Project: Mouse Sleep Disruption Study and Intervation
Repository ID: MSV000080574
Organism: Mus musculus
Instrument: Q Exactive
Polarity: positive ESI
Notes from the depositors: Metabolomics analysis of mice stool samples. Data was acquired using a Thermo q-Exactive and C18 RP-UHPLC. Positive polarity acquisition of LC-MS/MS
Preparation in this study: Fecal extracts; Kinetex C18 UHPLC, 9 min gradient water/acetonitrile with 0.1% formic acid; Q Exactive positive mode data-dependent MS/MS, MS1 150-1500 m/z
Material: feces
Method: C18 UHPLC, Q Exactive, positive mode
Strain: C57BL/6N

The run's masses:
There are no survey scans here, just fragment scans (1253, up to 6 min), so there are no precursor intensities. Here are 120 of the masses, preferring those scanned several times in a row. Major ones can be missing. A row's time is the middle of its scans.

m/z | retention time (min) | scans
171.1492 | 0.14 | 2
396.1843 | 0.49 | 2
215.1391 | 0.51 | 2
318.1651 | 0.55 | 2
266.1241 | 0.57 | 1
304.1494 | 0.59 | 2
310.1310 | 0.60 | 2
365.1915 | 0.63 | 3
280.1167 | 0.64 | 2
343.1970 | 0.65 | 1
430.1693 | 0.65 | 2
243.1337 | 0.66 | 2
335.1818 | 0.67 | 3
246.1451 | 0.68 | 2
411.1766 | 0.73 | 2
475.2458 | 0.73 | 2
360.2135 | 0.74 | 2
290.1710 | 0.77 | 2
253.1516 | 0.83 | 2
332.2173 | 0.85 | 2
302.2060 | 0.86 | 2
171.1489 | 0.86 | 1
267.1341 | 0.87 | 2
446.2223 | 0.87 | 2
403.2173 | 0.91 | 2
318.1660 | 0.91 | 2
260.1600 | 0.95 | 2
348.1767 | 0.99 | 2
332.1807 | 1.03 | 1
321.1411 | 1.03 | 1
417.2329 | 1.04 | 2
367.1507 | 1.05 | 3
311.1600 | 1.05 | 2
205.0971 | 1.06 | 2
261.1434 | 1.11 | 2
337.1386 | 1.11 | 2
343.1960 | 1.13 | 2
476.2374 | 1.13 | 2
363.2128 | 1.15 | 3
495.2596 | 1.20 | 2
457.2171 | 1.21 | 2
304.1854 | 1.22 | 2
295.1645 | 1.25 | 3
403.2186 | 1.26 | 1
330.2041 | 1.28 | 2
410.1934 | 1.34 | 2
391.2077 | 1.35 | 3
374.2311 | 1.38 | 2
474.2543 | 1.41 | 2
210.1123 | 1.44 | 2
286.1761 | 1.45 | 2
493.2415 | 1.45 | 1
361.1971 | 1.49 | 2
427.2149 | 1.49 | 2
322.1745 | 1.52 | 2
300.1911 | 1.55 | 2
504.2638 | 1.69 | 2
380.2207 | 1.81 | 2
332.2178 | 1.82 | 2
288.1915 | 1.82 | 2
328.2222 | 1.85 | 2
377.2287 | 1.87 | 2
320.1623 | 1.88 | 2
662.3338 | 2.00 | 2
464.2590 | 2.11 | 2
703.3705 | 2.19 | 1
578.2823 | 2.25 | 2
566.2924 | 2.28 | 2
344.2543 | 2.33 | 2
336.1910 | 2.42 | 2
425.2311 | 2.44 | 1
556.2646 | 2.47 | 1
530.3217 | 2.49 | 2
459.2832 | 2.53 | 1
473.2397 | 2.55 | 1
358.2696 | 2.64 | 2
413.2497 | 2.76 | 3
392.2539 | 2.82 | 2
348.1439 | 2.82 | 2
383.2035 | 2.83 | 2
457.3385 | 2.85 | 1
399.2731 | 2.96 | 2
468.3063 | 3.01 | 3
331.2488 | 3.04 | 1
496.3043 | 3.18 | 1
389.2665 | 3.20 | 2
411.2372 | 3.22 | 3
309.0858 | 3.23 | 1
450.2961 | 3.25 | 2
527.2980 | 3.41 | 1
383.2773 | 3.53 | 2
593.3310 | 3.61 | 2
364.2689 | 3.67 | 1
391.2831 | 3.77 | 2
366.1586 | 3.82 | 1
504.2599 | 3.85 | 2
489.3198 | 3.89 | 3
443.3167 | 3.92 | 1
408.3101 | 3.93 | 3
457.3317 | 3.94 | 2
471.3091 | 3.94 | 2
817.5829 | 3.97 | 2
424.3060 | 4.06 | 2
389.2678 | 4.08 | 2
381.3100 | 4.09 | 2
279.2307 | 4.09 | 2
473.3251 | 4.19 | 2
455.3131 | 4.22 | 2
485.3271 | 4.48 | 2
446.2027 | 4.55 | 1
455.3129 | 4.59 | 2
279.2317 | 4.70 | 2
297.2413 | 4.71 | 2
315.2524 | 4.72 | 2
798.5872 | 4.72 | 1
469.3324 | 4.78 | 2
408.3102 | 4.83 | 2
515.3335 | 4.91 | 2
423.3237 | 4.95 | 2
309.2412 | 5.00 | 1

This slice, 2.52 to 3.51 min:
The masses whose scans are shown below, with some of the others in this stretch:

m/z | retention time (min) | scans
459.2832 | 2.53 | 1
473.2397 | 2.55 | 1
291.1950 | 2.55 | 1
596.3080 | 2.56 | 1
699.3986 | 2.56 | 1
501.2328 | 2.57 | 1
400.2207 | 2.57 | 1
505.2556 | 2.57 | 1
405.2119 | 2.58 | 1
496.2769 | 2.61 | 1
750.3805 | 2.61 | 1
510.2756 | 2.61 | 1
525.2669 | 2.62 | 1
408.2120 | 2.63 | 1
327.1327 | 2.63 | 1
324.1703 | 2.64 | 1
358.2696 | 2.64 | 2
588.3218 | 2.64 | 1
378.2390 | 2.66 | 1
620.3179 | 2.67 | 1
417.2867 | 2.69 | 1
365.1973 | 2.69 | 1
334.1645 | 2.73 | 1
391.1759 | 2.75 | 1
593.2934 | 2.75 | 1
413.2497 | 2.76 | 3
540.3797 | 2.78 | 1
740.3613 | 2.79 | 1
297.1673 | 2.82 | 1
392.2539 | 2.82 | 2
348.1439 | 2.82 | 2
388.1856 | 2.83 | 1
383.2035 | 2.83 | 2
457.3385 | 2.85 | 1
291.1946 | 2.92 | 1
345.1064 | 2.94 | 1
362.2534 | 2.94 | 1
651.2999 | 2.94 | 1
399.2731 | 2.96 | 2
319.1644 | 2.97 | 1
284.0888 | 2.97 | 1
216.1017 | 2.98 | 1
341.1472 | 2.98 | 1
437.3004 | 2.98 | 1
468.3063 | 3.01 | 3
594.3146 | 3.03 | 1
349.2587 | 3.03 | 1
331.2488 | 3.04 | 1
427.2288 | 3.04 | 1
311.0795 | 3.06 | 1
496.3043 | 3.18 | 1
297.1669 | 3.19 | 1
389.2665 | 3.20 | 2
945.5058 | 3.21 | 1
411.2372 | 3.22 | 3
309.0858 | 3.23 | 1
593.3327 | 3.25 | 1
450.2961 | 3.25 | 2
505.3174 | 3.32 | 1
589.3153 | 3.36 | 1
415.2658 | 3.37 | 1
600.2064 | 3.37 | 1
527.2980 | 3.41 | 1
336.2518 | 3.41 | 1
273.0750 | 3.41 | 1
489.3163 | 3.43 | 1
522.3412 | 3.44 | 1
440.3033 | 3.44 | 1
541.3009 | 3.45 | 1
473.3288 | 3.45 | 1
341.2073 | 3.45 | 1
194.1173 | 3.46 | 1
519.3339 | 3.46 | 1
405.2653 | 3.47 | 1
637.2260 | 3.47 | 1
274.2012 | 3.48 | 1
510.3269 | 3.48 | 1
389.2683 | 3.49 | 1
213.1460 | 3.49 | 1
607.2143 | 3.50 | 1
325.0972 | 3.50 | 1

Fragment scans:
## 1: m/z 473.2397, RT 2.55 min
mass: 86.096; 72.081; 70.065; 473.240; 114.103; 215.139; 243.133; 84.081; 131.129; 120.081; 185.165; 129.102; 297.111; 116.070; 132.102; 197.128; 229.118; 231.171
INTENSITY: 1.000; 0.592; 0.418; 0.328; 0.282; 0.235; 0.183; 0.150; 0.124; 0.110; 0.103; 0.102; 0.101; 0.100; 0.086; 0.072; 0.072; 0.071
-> Ion C24H33N4O6+, likely [M+H]+ of C24H32N4O6; structure open. This scan alone may not settle the call.
Assigned peaks: m/z 70.065 C4H8N+; m/z 72.081 C4H10N+; m/z 84.081 C5H10N+; m/z 86.096 C5H12N+; m/z 114.103 C5H12N3+; m/z 116.070 C5H10NO2+; m/z 131.129 C5H15N4+; m/z 132.102 C6H14NO2+; m/z 185.165 C10H21N2O+; m/z 197.128 C10H17N2O2+; m/z 215.139 C10H19N2O3+; m/z 229.118 C10H17N2O4+; m/z 231.171 C11H23N2O3+; m/z 243.133 C11H19N2O4+; m/z 297.111 C18H17O4+; m/z 473.240 C24H33N4O6+ (precursor)

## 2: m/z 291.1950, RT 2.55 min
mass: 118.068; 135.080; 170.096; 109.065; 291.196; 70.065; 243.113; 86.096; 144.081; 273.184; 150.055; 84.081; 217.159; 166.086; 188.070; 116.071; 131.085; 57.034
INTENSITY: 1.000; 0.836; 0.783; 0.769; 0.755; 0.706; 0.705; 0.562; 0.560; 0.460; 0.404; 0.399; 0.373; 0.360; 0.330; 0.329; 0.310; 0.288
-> Precursor loses H2O to 273.184. Small ions: 131.085 C10H11+, 86.096 C5H12N+, 84.081 C5H10N+, 70.065 C4H8N+, 57.034 C3H5O+. Formula: undetermined. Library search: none.

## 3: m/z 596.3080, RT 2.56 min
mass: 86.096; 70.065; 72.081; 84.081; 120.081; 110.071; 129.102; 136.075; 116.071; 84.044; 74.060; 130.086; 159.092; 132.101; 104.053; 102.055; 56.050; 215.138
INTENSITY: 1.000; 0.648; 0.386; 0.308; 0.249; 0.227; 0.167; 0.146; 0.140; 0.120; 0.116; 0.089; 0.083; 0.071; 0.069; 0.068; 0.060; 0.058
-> Small ions: 159.092 C10H11N2+, 116.071 C5H10NO2+, 102.055 C4H8NO2+, 86.096 C5H12N+, 84.081 C5H10N+, 84.044 C4H6NO+, 74.060 C3H8NO+, 72.081 C4H10N+, 70.065 C4H8N+, 56.050 C3H6N+. Formula: undetermined. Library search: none.

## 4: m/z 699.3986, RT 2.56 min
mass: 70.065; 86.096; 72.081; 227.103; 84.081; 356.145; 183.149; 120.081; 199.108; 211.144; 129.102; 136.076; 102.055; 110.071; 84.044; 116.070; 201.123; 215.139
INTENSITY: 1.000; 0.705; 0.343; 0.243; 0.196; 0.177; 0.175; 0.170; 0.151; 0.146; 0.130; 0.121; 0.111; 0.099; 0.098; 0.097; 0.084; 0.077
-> Small ions: 116.070 C5H10NO2+, 102.055 C4H8NO2+, 86.096 C5H12N+, 84.081 C5H10N+, 84.044 C4H6NO+, 72.081 C4H10N+, 70.065 C4H8N+. Formula: undetermined. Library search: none.

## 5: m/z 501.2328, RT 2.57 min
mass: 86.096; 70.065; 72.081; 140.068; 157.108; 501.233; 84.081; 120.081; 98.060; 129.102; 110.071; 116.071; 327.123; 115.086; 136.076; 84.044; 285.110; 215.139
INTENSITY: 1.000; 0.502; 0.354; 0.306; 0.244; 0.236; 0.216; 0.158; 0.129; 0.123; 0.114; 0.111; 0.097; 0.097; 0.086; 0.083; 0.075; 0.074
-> Small ions: 116.071 C5H10NO2+, 115.086 C5H11N2O+, 86.096 C5H12N+, 84.081 C5H10N+, 84.044 C4H6NO+, 72.081 C4H10N+, 70.065 C4H8N+. Formula: undetermined. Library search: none.

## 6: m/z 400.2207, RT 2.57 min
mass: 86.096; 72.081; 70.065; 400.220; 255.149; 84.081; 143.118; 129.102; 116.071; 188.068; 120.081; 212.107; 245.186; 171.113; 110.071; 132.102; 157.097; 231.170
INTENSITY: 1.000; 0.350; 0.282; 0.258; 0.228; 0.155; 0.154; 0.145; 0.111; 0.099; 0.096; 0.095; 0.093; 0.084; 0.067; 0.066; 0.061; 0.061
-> Tentatively Val-Ile-Phe, CCC(C)C(NC(=O)C(N)C(C)C)C(=O)NC(Cc1ccccc1)C(=O)O or a related isomer (C20H31N3O4, [M+Na]+). Class: Polypeptides. Another ion of the same compound would help confirm this.
Assigned peaks: m/z 70.065 C4H8N+; m/z 72.081 C4H10N+; m/z 84.081 C5H10N+; m/z 86.096 C5H12N+; m/z 110.071 C5H8N3+; m/z 116.071 C5H10NO2+; m/z 132.102 C6H14NO2+; m/z 143.118 C7H15N2O+; m/z 157.097 C7H13N2O2+; m/z 171.113 C8H15N2O2+; m/z 188.068 C9H11NNaO2+; m/z 212.107 C14H14NO+; m/z 231.170 C11H23N2O3+; m/z 245.186 C12H25N2O3+; m/z 255.149 C16H19N2O+; m/z 400.220 C20H31N3NaO4+ (precursor)

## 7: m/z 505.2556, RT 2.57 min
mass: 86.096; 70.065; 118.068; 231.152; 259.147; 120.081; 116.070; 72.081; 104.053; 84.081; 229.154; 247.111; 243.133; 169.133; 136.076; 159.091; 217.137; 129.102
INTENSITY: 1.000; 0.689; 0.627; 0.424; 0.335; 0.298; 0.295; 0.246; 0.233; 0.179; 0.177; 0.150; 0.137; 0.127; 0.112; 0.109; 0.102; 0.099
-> Small ions: 159.091 C10H11N2+, 116.070 C5H10NO2+, 86.096 C5H12N+, 84.081 C5H10N+, 72.081 C4H10N+, 70.065 C4H8N+. Formula: undetermined. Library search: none.

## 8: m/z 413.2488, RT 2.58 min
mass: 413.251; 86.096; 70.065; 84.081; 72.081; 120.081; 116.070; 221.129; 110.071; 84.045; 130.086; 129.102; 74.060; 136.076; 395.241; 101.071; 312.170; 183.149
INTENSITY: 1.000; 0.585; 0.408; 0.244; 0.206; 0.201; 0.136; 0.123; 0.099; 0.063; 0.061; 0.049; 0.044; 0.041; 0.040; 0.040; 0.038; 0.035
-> Small ions: 116.070 C5H10NO2+, 101.071 C4H9N2O+, 86.096 C5H12N+, 84.081 C5H10N+, 84.045 C4H6NO+, 74.060 C3H8NO+, 72.081 C4H10N+, 70.065 C4H8N+. Ranked ion formulas (unconfirmed): C17H37N2O9+ 0.17. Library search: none.

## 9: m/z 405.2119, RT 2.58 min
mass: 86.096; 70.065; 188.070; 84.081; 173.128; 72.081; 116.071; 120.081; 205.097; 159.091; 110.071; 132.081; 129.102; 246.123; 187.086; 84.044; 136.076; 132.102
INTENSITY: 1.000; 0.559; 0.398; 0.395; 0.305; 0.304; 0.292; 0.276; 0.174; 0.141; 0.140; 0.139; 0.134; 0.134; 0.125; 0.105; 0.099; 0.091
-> Ion C20H29N4O5+, likely [M+H]+ of C20H28N4O5; structure open. Class: Carboxylic acids and derivatives. This scan alone may not settle the call.
Possible structures for C20H28N4O5 [M+H]+ (probability): CCC(C)C(NC(=O)C(Cc1c[nH]c2ccccc12)NC(=O)C(N)CO)C(=O)O, p=0.18; CC(C)CC(NC(=O)C(Cc1c[nH]c2ccccc12)NC(=O)C(N)CO)C(=O)O, p=0.07; other, p=0.75
Assigned peaks: m/z 70.065 C4H8N+; m/z 72.081 C4H10N+; m/z 84.044 C4H6NO+; m/z 84.081 C5H10N+; m/z 86.096 C5H12N+; m/z 110.071 C5H8N3+; m/z 116.071 C5H10NO2+; m/z 132.081 C9H10N+; m/z 132.102 C6H14NO2+; m/z 136.076 C8H10NO+; m/z 159.091 C10H11N2+; m/z 173.128 C8H17N2O2+; m/z 187.086 C11H11N2O+; m/z 188.070 C11H10NO2+; m/z 205.097 C11H13N2O2+; m/z 246.123 C13H16N3O2+

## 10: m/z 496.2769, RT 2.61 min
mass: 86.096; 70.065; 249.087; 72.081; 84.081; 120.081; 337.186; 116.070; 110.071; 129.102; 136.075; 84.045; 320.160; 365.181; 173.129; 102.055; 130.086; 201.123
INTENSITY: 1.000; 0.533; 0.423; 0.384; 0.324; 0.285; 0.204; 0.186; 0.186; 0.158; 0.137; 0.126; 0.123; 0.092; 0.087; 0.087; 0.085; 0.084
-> Small ions: 116.070 C5H10NO2+, 102.055 C4H8NO2+, 86.096 C5H12N+, 84.081 C5H10N+, 84.045 C4H6NO+, 72.081 C4H10N+, 70.065 C4H8N+. Formula: undetermined. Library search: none.

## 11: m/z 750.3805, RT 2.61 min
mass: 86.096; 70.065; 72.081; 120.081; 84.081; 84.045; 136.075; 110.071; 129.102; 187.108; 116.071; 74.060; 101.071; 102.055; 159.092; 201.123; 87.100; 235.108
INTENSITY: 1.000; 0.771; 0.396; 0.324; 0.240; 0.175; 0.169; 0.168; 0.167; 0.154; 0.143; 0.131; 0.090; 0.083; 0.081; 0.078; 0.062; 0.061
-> Small ions: 159.092 C10H11N2+, 116.071 C5H10NO2+, 102.055 C4H8NO2+, 101.071 C4H9N2O+, 86.096 C5H12N+, 84.081 C5H10N+, 84.045 C4H6NO+, 74.060 C3H8NO+, 72.081 C4H10N+, 70.065 C4H8N+. Formula: undetermined. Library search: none.

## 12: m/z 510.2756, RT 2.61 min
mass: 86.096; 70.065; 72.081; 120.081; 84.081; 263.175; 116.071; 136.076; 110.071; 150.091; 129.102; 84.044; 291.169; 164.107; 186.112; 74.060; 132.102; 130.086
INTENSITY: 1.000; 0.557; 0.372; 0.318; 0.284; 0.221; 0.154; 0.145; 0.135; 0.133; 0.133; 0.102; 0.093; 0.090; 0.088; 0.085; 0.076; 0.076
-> Small ions: 164.107 C10H14NO+, 116.071 C5H10NO2+, 86.096 C5H12N+, 84.081 C5H10N+, 84.044 C4H6NO+, 74.060 C3H8NO+, 72.081 C4H10N+, 70.065 C4H8N+. Formula: undetermined. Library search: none.

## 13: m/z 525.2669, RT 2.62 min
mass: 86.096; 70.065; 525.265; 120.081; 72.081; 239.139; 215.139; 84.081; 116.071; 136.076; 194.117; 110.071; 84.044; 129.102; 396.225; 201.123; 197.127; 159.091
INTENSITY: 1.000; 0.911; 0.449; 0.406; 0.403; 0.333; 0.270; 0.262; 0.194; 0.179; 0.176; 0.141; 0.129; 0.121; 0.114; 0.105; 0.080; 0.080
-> Precursor loses C5H7NO3 to 396.225. Small ions: 159.091 C10H11N2+, 116.071 C5H10NO2+, 86.096 C5H12N+, 84.081 C5H10N+, 84.044 C4H6NO+, 72.081 C4H10N+, 70.065 C4H8N+. Formula: undetermined. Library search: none.

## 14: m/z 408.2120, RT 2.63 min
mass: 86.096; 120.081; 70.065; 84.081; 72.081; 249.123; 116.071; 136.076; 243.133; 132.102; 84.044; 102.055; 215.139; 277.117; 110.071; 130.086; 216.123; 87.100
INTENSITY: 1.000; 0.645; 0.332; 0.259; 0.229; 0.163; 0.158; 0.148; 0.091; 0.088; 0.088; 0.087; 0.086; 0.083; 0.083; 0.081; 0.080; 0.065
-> Ion C20H30N3O6+, likely [M+H]+ of C20H29N3O6; structure open.
Assigned peaks: m/z 70.065 C4H8N+; m/z 72.081 C4H10N+; m/z 84.044 C4H6NO+; m/z 84.081 C5H10N+; m/z 86.096 C5H12N+; m/z 102.055 C4H8NO2+; m/z 110.071 C5H8N3+; m/z 116.071 C5H10NO2+; m/z 132.102 C6H14NO2+; m/z 136.076 C8H10NO+; m/z 215.139 C10H19N2O3+; m/z 216.123 C10H18NO4+; m/z 243.133 C11H19N2O4+; m/z 249.123 C13H17N2O3+; m/z 277.117 C14H17N2O4+

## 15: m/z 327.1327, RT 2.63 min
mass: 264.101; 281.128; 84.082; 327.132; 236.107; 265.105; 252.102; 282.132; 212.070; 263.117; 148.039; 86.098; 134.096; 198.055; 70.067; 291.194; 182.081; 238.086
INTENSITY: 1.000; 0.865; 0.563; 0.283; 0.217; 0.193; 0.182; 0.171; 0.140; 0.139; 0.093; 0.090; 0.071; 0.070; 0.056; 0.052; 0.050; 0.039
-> Ion C18H19N2O4+, likely [M+H]+ of C18H18N2O4; structure open.
Possible structures for C18H18N2O4 [M+H]+ (probability): NC(CCCCN1C(=O)c2cccc3cccc(c23)C1=O)C(=O)O (in silico), p=0.18; other, p=0.82
Assigned peaks: m/z 134.096 C9H12N+; m/z 148.039 C8H6NO2+; m/z 182.081 C9H12NO3+; m/z 198.055 C12H8NO2+; m/z 212.070 C13H10NO2+; m/z 236.107 C16H14NO+; m/z 252.102 C16H14NO2+; m/z 263.117 C17H15N2O+; m/z 264.101 C17H14NO2+; m/z 281.128 C17H17N2O2+; m/z 327.132 C18H19N2O4+ (precursor)

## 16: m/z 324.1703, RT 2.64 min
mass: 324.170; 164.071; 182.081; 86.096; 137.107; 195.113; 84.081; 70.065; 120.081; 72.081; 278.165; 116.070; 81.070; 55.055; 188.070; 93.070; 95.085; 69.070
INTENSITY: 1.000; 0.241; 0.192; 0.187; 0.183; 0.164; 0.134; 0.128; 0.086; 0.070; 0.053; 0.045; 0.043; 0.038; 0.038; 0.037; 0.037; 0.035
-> Precursor loses CH2O2 to 278.165. Small ions: 137.107 C8H13N2+, 116.070 C5H10NO2+, 95.085 C7H11+, 93.070 C7H9+, 86.096 C5H12N+, 84.081 C5H10N+, 81.070 C6H9+, 72.081 C4H10N+, 70.065 C4H8N+, 69.070 C5H9+, 55.055 C4H7+. Formula: undetermined. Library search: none.

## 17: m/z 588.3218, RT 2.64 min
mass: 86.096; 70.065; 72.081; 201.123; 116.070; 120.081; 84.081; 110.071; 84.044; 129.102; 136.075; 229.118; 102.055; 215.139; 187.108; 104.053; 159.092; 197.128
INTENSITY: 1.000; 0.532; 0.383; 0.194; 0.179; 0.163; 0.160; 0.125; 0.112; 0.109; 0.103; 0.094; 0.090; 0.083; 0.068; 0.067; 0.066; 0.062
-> Ion C26H46N5O10+, likely [M+H]+ of C26H45N5O10; structure open. This scan alone may not settle the call.
Assigned peaks: m/z 70.065 C4H8N+; m/z 72.081 C4H10N+; m/z 84.044 C4H6NO+; m/z 84.081 C5H10N+; m/z 86.096 C5H12N+; m/z 102.055 C4H8NO2+; m/z 110.071 C5H8N3+; m/z 116.070 C5H10NO2+; m/z 136.075 C8H10NO+; m/z 159.092 C10H11N2+; m/z 187.108 C8H15N2O3+; m/z 197.128 C10H17N2O2+; m/z 201.123 C9H17N2O3+; m/z 215.139 C10H19N2O3+; m/z 229.118 C10H17N2O4+

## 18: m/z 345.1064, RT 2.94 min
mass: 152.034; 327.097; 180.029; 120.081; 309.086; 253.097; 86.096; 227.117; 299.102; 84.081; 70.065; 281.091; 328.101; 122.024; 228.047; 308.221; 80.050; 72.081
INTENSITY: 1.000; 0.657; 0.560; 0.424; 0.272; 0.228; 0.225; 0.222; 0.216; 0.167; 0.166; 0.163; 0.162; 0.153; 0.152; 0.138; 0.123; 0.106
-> Ion C17H17N2O6+, likely [M+H]+ of C17H16N2O6; structure open. Class: Carboxylic acids and derivatives.
Possible structures for C17H16N2O6 [M+H]+ (probability): O=Cc1ccc(C(=O)O)n1CC(=O)NC(Cc1ccccc1)C(=O)O (in silico), p=0.15; other, p=0.85
Assigned peaks: m/z 70.065 C4H8N+; m/z 72.081 C4H10N+; m/z 80.050 C5H6N+; m/z 84.081 C5H10N+; m/z 122.024 C6H4NO2+; m/z 152.034 C7H6NO3+; m/z 180.029 C8H6NO4+; m/z 227.117 C14H15N2O+; m/z 253.097 C15H13N2O2+; m/z 281.091 C16H13N2O3+; m/z 299.102 C16H15N2O4+; m/z 309.086 C17H13N2O4+; m/z 327.097 C17H15N2O5+

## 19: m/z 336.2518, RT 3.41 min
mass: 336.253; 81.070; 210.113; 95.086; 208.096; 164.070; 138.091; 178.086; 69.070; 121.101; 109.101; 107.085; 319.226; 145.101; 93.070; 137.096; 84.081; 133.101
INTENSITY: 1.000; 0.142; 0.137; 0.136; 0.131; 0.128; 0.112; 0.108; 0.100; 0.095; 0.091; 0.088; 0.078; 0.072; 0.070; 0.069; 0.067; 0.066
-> Ion formula C20H34NO3+; adduct and structure open.
Assigned peaks: m/z 69.070 C5H9+; m/z 81.070 C6H9+; m/z 93.070 C7H9+; m/z 95.086 C7H11+; m/z 107.085 C8H11+; m/z 109.101 C8H13+; m/z 121.101 C9H13+; m/z 133.101 C10H13+; m/z 137.096 C9H13O+; m/z 145.101 C11H13+; m/z 164.070 C9H10NO2+; m/z 178.086 C10H12NO2+; m/z 208.096 C11H14NO3+; m/z 210.113 C11H16NO3+; m/z 319.226 C20H31O3+; m/z 336.253 C20H34NO3+ (precursor)

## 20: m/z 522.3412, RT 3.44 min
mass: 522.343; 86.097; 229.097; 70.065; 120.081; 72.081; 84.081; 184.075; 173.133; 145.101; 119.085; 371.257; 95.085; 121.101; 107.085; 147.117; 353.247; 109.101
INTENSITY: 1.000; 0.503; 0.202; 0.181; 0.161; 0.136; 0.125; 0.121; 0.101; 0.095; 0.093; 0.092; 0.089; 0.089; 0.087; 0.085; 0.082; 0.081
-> Tentative composition C29H48NO7+. Another ion of the same compound would help confirm this.
Assigned peaks: m/z 95.085 C7H11+; m/z 107.085 C8H11+; m/z 109.101 C8H13+; m/z 119.085 C9H11+; m/z 121.101 C9H13+; m/z 145.101 C11H13+; m/z 147.117 C11H15+; m/z 173.133 C13H17+; m/z 184.075 C12H10NO+; m/z 371.257 C24H35O3+; m/z 522.343 C29H48NO7+ (precursor)

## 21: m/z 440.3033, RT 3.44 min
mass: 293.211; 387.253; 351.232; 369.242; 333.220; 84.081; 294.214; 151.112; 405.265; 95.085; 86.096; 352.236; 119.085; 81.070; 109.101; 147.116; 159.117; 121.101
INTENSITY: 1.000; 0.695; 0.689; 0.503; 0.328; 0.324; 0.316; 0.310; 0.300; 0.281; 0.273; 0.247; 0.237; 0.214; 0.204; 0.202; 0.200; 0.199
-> Ion formula C24H42NO6+; adduct and structure open. Class: Steroids and steroid derivatives.
Assigned peaks: m/z 81.070 C6H9+; m/z 95.085 C7H11+; m/z 109.101 C8H13+; m/z 119.085 C9H11+; m/z 121.101 C9H13+; m/z 147.116 C11H15+; m/z 151.112 C10H15O+; m/z 159.117 C12H15+; m/z 293.211 C18H29O3+; m/z 351.232 C24H31O2+; m/z 369.242 C24H33O3+; m/z 387.253 C24H35O4+; m/z 405.265 C24H37O5+

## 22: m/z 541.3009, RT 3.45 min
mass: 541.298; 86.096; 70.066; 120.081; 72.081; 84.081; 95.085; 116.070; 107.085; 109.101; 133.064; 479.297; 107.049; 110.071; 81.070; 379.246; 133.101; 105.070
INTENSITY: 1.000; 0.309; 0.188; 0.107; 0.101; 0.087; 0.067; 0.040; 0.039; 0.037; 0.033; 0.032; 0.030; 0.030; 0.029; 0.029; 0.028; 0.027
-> Small ions: 133.101 C10H13+, 116.070 C5H10NO2+, 109.101 C8H13+, 107.085 C8H11+, 105.070 C8H9+, 95.085 C7H11+, 86.096 C5H12N+, 84.081 C5H10N+, 81.070 C6H9+, 72.081 C4H10N+, 70.066 C4H8N+. Formula: undetermined. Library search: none.

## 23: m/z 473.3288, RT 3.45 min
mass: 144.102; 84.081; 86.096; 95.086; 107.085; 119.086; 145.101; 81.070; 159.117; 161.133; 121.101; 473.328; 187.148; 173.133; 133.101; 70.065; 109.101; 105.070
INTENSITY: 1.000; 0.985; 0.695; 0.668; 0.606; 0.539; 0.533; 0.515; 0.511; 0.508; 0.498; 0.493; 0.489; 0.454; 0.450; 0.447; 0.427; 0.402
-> Small ions: 173.133 C13H17+, 161.133 C12H17+, 159.117 C12H15+, 145.101 C11H13+, 133.101 C10H13+, 121.101 C9H13+, 119.086 C9H11+, 109.101 C8H13+, 107.085 C8H11+, 105.070 C8H9+, 95.086 C7H11+, 86.096 C5H12N+, 84.081 C5H10N+, 81.070 C6H9+, 70.065 C4H8N+. Formula: undetermined. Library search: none.

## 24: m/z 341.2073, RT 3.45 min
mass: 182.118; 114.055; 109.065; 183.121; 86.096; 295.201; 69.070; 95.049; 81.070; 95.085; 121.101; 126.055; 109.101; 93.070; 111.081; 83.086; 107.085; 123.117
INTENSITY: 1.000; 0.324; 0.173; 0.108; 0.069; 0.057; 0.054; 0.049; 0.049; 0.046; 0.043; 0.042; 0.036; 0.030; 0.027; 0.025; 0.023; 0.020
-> Tentative composition C20H30NaO3+. Another ion of the same compound would help confirm this. Some main peaks are unassigned, so the spectrum may be mixed.

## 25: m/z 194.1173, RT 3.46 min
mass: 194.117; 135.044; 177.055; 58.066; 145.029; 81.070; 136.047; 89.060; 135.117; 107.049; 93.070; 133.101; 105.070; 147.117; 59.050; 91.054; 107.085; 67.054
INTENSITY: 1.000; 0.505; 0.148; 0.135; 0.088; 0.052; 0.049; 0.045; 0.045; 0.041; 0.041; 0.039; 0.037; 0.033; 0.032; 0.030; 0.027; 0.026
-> Tentative composition C11H16NO2+.
Possible structures for C11H16NO2 [M]+ (probability): (4-carboxyphenyl)methyl-trimethylazanium, C[N+](C)(C)Cc1ccc(C(=O)O)cc1, p=0.16; other, p=0.84
Assigned peaks: m/z 58.066 C3H8N+; m/z 59.050 C3H7O+; m/z 67.054 C5H7+; m/z 81.070 C6H9+; m/z 91.054 C7H7+; m/z 93.070 C7H9+; m/z 105.070 C8H9+; m/z 107.049 C7H7O+; m/z 107.085 C8H11+; m/z 133.101 C10H13+; m/z 135.044 C8H7O2+; m/z 135.117 C10H15+; m/z 194.117 C11H16NO2+ (precursor)

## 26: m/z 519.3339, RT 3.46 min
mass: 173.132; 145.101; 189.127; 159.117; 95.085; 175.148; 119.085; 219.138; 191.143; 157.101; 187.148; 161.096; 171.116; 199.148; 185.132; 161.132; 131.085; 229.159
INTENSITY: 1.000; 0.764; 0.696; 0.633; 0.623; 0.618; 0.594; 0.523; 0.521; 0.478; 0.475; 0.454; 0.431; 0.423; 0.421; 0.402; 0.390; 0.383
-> Small ions: 173.132 C13H17+, 171.116 C13H15+, 161.132 C12H17+, 159.117 C12H15+, 157.101 C12H13+, 145.101 C11H13+, 131.085 C10H11+, 119.085 C9H11+, 95.085 C7H11+. Formula: undetermined. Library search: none.

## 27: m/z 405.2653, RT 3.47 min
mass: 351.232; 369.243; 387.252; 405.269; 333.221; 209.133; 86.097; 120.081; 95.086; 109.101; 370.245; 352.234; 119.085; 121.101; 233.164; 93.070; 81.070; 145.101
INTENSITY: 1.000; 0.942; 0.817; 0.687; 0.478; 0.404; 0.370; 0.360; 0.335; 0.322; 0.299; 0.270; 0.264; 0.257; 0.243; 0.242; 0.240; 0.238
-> Precursor loses 2 H2O to 369.243, 3 H2O to 351.232. Small ions: 145.101 C11H13+, 121.101 C9H13+, 119.085 C9H11+, 109.101 C8H13+, 95.086 C7H11+, 93.070 C7H9+, 86.097 C5H12N+, 81.070 C6H9+. Formula: undetermined. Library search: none.

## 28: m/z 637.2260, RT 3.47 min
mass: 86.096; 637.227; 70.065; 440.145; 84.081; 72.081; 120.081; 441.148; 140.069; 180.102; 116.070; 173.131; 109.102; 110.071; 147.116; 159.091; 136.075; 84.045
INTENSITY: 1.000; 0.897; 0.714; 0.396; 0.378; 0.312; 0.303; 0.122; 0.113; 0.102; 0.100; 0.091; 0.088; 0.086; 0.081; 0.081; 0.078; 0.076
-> Small ions: 159.091 C10H11N2+, 147.116 C11H15+, 116.070 C5H10NO2+, 109.102 C8H13+, 86.096 C5H12N+, 84.081 C5H10N+, 84.045 C4H6NO+, 72.081 C4H10N+, 70.065 C4H8N+. Formula: undetermined. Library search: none.

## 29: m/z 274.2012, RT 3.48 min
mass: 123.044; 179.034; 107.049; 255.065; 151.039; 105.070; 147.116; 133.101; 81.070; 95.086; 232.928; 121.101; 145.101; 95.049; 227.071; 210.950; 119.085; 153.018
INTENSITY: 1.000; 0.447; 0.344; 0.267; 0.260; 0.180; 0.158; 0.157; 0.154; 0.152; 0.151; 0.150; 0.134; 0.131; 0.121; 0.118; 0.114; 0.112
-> Ion formula C14H28NO4+; adduct and structure open. This scan alone may not settle the call.
Assigned peaks: m/z 81.070 C6H9+; m/z 95.049 C6H7O+; m/z 95.086 C7H11+; m/z 105.070 C8H9+; m/z 107.049 C7H7O+; m/z 119.085 C9H11+; m/z 121.101 C9H13+; m/z 123.044 C7H7O2+; m/z 133.101 C10H13+; m/z 145.101 C11H13+; m/z 147.116 C11H15+

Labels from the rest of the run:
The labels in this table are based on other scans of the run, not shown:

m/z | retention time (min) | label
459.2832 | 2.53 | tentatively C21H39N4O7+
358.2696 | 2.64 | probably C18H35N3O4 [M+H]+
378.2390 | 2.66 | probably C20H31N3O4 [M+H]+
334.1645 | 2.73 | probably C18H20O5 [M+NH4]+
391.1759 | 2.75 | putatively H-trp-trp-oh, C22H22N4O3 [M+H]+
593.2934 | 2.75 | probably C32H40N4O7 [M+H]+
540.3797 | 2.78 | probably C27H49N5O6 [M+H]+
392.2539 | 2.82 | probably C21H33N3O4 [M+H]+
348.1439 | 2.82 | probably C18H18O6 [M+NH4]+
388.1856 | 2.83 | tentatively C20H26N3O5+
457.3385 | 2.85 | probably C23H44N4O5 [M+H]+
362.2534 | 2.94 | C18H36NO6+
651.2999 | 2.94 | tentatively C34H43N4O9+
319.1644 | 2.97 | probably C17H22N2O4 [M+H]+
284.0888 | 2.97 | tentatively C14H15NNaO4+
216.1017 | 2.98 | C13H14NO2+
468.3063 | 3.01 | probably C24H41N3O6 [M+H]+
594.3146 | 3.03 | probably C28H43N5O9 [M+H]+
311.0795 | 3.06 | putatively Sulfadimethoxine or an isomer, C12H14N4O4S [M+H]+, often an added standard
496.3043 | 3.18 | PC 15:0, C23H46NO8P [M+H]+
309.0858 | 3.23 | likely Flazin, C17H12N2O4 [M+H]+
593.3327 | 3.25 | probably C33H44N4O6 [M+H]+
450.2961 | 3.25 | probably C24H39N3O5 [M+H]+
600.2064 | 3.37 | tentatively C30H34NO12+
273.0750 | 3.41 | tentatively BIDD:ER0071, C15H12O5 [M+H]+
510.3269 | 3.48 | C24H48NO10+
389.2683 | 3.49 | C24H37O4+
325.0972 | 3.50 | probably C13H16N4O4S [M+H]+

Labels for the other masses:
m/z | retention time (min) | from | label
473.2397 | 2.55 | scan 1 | probably C24H32N4O6 [M+H]+
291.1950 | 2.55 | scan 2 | unlabelled
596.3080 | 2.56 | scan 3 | unlabelled
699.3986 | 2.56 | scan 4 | unlabelled
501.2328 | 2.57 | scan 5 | unlabelled
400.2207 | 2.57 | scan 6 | tentatively Val-Ile-Phe or an isomer, C20H31N3O4 [M+Na]+
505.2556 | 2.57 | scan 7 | unlabelled
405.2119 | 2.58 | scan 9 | probably C20H28N4O5 [M+H]+
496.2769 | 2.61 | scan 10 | unlabelled
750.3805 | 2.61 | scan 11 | unlabelled
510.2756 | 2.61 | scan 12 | unlabelled
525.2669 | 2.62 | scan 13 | unlabelled
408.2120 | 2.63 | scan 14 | probably C20H29N3O6 [M+H]+
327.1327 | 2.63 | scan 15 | probably C18H18N2O4 [M+H]+
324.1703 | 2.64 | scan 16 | unlabelled
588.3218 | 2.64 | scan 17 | probably C26H45N5O10 [M+H]+
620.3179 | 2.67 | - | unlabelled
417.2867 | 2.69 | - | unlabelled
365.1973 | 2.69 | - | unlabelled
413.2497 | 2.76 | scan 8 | unlabelled
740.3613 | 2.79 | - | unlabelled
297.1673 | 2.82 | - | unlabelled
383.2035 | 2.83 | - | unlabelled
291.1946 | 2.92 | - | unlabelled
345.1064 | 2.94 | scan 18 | probably C17H16N2O6 [M+H]+
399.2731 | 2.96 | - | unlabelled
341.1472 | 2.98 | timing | probably [M+Na]+ of the molecule that gives 319.1644 (C17H22N2O4)
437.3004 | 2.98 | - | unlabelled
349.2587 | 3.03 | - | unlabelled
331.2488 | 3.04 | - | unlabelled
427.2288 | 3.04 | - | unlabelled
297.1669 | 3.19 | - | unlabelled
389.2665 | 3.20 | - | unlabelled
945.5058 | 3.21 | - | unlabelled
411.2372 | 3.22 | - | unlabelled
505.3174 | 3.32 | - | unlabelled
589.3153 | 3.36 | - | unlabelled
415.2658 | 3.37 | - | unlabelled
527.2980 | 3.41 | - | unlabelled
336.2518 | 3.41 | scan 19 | C20H34NO3+
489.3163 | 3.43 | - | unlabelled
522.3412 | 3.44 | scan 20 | tentatively C29H48NO7+
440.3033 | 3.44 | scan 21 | C24H42NO6+
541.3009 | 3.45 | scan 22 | unlabelled
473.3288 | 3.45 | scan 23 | unlabelled
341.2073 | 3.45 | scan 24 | tentatively C20H30NaO3+ (the spectrum may be mixed)
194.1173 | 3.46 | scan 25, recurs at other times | tentatively C11H16NO2+ (perhaps background, or a peak's tail)
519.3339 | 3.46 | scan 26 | unlabelled
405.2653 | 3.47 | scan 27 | unlabelled
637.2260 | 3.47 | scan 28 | unlabelled
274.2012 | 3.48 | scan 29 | probably C14H28NO4+
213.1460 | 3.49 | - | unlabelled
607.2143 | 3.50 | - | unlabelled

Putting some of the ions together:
- At 2.97 min, 2 masses probably come from one molecule, C17H22N2O4: 319.1644 [M+H]+ and 341.1472 [M+Na]+.